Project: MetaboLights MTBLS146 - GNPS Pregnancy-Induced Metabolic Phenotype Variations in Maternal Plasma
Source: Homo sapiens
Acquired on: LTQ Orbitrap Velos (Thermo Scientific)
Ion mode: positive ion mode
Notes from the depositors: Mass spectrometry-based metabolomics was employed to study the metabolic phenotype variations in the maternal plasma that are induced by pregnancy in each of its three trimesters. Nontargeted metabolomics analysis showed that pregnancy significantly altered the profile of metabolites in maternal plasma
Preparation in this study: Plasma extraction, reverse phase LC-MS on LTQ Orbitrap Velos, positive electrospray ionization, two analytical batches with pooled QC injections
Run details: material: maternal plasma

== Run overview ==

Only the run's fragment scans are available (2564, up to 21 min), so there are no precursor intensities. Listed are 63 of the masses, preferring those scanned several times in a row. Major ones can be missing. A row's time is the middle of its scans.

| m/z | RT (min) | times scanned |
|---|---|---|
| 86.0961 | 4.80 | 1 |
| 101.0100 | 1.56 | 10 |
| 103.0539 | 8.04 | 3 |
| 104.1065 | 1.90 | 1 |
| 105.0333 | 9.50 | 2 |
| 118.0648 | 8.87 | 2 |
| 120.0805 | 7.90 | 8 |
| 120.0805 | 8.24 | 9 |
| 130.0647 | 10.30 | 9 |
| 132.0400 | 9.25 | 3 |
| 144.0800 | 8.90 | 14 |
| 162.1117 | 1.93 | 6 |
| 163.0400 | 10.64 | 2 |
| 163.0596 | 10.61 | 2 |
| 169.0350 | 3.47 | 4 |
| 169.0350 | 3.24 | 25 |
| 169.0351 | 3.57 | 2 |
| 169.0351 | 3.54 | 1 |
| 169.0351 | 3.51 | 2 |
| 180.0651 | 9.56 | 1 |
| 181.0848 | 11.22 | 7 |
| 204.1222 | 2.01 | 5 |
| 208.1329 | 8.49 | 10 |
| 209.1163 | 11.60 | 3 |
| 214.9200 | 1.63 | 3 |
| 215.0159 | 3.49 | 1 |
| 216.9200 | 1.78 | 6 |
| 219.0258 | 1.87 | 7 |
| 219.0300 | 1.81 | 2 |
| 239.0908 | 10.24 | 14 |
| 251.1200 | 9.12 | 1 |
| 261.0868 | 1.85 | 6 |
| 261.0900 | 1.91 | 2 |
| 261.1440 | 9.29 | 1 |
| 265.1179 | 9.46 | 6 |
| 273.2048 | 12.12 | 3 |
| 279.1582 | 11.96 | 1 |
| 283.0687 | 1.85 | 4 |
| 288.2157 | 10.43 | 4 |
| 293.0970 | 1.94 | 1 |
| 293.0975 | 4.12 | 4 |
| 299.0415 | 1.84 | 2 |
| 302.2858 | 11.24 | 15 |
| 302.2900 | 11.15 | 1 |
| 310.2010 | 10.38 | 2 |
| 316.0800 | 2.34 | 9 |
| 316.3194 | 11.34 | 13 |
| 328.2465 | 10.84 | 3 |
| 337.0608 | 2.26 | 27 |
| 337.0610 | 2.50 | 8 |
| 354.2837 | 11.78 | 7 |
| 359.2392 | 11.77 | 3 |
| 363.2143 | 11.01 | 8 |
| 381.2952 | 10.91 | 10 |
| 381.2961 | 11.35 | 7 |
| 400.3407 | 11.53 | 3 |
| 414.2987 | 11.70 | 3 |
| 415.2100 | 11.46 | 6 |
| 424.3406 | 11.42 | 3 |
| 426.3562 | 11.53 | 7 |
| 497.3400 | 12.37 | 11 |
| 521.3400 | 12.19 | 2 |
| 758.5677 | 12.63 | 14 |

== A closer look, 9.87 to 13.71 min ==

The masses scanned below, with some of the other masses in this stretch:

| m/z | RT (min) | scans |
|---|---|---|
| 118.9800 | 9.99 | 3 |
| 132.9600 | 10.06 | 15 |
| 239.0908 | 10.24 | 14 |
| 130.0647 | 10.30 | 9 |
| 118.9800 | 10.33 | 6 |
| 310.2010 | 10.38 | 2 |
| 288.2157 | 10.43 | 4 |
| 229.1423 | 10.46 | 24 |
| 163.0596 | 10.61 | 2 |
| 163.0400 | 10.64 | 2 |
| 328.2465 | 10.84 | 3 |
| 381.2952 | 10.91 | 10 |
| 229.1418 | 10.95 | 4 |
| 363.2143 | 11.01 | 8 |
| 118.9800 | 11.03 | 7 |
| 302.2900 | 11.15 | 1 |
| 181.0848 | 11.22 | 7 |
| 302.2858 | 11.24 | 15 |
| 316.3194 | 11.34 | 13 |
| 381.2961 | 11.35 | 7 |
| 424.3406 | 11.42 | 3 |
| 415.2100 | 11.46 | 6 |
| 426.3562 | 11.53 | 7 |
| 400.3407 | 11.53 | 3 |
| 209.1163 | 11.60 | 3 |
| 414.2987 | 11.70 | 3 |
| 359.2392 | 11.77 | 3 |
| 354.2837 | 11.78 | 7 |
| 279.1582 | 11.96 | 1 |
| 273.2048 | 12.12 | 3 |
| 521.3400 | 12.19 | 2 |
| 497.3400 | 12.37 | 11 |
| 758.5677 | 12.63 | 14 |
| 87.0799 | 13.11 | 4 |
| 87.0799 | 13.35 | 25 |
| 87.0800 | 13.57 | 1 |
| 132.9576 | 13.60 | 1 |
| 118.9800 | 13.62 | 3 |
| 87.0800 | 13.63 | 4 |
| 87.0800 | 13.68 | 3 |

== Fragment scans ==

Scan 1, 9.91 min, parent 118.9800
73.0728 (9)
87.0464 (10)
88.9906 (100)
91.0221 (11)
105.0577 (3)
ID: Reads as inorganic or metal-containing ion. A better scan would help confirm this. Confidence 0.78.

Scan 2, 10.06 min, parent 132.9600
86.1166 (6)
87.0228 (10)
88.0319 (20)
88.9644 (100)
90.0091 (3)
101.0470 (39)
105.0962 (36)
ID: Reads as inorganic or metal-containing ion. A better scan would help confirm this. Confidence 0.78.

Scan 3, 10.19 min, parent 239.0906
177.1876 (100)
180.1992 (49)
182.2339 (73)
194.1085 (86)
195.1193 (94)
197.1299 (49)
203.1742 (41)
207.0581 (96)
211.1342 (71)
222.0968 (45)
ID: Best ion formula, uncertain: C12H15O5+. A better scan would help confirm this. Much of the strong signal is not assigned to this ion.

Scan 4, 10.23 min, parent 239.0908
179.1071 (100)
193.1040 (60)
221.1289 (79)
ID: Best ion formula, uncertain: C12H15O5+. A better scan would help confirm this. Much of the strong signal is not assigned to this ion.

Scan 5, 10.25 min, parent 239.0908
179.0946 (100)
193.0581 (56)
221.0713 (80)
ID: Best ion formula, uncertain: C12H15O5+. A better scan would help confirm this. Much of the strong signal is not assigned to this ion.

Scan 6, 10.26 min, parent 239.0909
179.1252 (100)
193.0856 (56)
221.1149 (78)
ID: Best ion formula, uncertain: C12H15O5+. A better scan would help confirm this. Much of the strong signal is not assigned to this ion.

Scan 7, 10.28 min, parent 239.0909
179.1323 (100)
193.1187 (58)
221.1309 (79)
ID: Best ion formula, uncertain: C12H15O5+. A better scan would help confirm this. Much of the strong signal is not assigned to this ion.

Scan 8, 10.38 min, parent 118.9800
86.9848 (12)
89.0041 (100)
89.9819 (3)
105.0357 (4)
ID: Reads as inorganic or metal-containing ion. A better scan would help confirm this. Confidence 0.78.

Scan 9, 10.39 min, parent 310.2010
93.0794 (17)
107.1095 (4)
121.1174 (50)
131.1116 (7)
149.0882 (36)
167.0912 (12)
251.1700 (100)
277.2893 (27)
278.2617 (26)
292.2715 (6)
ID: The ion is C15H29NNaO4+. This ion alone may not settle the call. Much of the strong signal is not assigned to this ion.

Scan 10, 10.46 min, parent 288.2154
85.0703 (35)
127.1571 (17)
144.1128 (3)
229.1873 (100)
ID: The ion is C15H30NO4+. A better scan would help confirm this. Much of the strong signal is not assigned to this ion.

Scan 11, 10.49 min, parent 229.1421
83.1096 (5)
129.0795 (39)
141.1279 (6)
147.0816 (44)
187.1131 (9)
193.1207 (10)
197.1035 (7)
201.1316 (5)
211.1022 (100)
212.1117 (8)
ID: The ion is C12H21O4+. A better scan would help confirm this. Much of the strong signal is not assigned to this ion.

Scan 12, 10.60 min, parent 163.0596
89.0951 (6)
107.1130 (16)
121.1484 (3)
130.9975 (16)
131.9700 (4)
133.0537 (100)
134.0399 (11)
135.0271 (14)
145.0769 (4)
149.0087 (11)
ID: Best ion formula, uncertain: C6H11O5+. A better scan would help confirm this. Much of the strong signal is not assigned to this ion.

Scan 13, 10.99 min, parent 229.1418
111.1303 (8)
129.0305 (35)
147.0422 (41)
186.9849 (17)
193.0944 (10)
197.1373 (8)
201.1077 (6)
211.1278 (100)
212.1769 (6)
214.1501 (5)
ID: The ion is C12H21O4+. A better scan would help confirm this.

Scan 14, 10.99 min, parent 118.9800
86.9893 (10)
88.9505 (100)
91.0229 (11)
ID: Reads as inorganic or metal-containing ion. A better scan would help confirm this. Confidence 0.78.

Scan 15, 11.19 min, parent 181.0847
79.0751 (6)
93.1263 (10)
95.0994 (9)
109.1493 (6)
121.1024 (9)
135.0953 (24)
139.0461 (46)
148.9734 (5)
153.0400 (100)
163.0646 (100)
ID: Best ion formula, uncertain: C10H13O3+. A better scan would help confirm this. Much of the strong signal is not assigned to this ion.

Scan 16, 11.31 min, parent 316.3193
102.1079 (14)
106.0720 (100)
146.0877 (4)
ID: Best ion formula, uncertain: C19H42NO2+. A better scan would help confirm this. Much of the strong signal is not assigned to this ion.

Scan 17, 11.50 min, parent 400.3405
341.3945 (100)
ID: Best ion formula, uncertain: C23H46NO4+. A better scan would help confirm this. Much of the strong signal is not assigned to this ion.

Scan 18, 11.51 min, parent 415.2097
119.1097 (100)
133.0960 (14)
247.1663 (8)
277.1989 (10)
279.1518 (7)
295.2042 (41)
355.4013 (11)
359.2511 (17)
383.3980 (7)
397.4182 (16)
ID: Best ion formula, uncertain: C24H31O6+. A better scan would help confirm this. Much of the strong signal is not assigned to this ion.

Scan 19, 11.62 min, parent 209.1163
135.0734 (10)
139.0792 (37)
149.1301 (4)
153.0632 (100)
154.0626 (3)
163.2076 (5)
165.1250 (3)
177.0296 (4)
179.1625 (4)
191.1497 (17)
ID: The ion is C12H17O3+. A better scan would help confirm this. Much of the strong signal is not assigned to this ion.

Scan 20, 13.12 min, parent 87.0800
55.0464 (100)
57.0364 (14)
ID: The ion is C5H11O+. A better scan would help confirm this. Much of the strong signal is not assigned to this ion.

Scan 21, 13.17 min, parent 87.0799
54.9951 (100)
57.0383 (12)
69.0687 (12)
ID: The ion is C5H11O+. A better scan would help confirm this. Much of the strong signal is not assigned to this ion.

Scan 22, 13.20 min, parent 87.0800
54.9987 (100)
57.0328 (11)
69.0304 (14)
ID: The ion is C5H11O+. A better scan would help confirm this. Much of the strong signal is not assigned to this ion.

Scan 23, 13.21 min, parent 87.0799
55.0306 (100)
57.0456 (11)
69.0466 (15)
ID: Best ion formula, uncertain: C5H11O+. A better scan would help confirm this. Much of the strong signal is not assigned to this ion.

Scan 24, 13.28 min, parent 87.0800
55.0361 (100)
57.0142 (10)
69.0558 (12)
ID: Best ion formula, uncertain: C5H11O+. A better scan would help confirm this. Much of the strong signal is not assigned to this ion.

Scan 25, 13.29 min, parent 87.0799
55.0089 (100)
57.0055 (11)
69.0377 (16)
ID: Best ion formula, uncertain: C5H11O+. A better scan would help confirm this. Much of the strong signal is not assigned to this ion.

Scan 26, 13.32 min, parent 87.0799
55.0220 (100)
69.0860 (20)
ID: Best ion formula, uncertain: C5H11O+. A better scan would help confirm this. Much of the strong signal is not assigned to this ion.

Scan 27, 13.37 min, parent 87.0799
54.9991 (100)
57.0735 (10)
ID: The ion is C5H11O+. A better scan would help confirm this. Much of the strong signal is not assigned to this ion.

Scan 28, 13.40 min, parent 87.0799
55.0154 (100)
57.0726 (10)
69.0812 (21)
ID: Best ion formula, uncertain: C5H11O+. A better scan would help confirm this. Much of the strong signal is not assigned to this ion.

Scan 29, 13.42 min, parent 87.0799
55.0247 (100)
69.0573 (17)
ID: Best ion formula, uncertain: C5H11O+. A better scan would help confirm this. Much of the strong signal is not assigned to this ion.

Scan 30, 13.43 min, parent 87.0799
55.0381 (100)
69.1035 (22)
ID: The ion is C5H11O+. A better scan would help confirm this. Much of the strong signal is not assigned to this ion.

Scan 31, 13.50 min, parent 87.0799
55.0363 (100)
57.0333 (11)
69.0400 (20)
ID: Best ion formula, uncertain: C5H11O+. A better scan would help confirm this. Much of the strong signal is not assigned to this ion.

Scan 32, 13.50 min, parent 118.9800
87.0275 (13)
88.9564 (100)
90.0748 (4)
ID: Reads as inorganic or metal-containing ion. A better scan would help confirm this. Confidence 0.78.

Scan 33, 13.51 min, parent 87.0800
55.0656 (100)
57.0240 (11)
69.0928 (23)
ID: Best ion formula, uncertain: C5H11O+. A better scan would help confirm this. Much of the strong signal is not assigned to this ion.

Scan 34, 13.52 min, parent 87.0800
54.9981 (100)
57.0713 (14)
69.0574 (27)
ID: Best ion formula, uncertain: C5H11O+. A better scan would help confirm this. Much of the strong signal is not assigned to this ion.

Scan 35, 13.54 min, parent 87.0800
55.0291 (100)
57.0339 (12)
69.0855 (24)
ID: Best ion formula, uncertain: C5H11O+. A better scan would help confirm this. Much of the strong signal is not assigned to this ion.

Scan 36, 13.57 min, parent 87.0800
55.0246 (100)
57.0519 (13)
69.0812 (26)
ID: Best ion formula, uncertain: C5H11O+. A better scan would help confirm this. Much of the strong signal is not assigned to this ion.

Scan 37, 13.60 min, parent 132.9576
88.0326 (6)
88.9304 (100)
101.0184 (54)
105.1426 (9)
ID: Reads as inorganic or metal-containing ion. A better scan would help confirm this. Confidence 0.76.

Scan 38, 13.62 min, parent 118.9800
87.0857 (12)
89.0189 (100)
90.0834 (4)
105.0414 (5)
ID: Reads as inorganic or metal-containing ion. A better scan would help confirm this. Confidence 0.78.

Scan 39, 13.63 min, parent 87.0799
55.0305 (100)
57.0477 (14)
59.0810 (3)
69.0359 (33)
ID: Best ion formula, uncertain: C5H11O+. A better scan would help confirm this. Much of the strong signal is not assigned to this ion.

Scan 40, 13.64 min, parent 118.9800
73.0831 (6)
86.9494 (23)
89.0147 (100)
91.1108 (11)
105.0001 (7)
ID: Reads as inorganic or metal-containing ion. A better scan would help confirm this. Confidence 0.78.

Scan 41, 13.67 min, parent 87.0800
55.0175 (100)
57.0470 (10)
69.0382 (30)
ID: Best ion formula, uncertain: C5H11O+. A better scan would help confirm this. Much of the strong signal is not assigned to this ion.

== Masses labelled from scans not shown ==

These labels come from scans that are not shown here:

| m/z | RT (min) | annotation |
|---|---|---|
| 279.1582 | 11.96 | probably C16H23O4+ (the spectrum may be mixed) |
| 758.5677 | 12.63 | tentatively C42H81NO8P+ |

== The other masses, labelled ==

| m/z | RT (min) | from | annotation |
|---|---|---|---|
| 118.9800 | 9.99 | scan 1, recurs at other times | probably an inorganic or metal-containing ion (perhaps background, or a peak's tail) |
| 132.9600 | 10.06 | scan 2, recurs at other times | probably an inorganic or metal-containing ion (perhaps background, or a peak's tail) |
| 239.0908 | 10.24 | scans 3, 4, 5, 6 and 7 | tentatively C12H15O5+ (the spectrum may be mixed) |
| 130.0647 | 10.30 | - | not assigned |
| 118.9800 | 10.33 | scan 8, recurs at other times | probably an inorganic or metal-containing ion (perhaps background, or a peak's tail) |
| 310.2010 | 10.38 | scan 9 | probably C15H29NNaO4+ (the spectrum may be mixed) |
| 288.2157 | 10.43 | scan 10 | probably C15H30NO4+ (the spectrum may be mixed) |
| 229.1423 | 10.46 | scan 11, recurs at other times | probably C12H21O4+ (the spectrum may be mixed) (perhaps background, or a peak's tail) |
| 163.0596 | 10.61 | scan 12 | tentatively C6H11O5+ (the spectrum may be mixed) |
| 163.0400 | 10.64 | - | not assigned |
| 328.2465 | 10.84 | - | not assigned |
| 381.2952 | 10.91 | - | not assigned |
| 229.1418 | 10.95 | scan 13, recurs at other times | probably C12H21O4+ (perhaps background, or a peak's tail) |
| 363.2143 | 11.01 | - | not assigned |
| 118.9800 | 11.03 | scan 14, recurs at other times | probably an inorganic or metal-containing ion (perhaps background, or a peak's tail) |
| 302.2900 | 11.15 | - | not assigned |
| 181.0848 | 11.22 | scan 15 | tentatively C10H13O3+ (the spectrum may be mixed) |
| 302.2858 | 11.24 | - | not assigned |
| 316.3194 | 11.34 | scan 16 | tentatively C19H42NO2+ (the spectrum may be mixed) |
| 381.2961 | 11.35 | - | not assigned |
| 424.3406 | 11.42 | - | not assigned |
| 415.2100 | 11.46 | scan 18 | tentatively C24H31O6+ (the spectrum may be mixed) |
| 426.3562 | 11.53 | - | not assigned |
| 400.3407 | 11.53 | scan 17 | tentatively C23H46NO4+ (the spectrum may be mixed) |
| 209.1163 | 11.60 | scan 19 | probably C12H17O3+ (the spectrum may be mixed) |
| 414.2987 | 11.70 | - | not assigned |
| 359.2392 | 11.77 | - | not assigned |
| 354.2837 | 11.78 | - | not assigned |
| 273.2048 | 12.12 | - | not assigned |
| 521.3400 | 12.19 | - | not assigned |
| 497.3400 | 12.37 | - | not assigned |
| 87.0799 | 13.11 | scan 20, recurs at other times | probably C5H11O+ (the spectrum may be mixed) (perhaps background, or a peak's tail) |
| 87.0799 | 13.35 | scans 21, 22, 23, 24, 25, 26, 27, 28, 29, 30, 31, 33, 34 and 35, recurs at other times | probably C5H11O+ (the spectrum may be mixed) (perhaps background, or a peak's tail) |
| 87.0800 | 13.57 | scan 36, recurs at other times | tentatively C5H11O+ (the spectrum may be mixed) (perhaps background, or a peak's tail) |
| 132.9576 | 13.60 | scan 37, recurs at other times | probably an inorganic or metal-containing ion (perhaps background, or a peak's tail) |
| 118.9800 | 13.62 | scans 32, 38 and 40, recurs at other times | probably an inorganic or metal-containing ion (perhaps background, or a peak's tail) |
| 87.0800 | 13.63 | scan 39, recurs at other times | tentatively C5H11O+ (the spectrum may be mixed) (perhaps background, or a peak's tail) |
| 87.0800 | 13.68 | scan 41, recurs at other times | tentatively C5H11O+ (the spectrum may be mixed) (perhaps background, or a peak's tail) |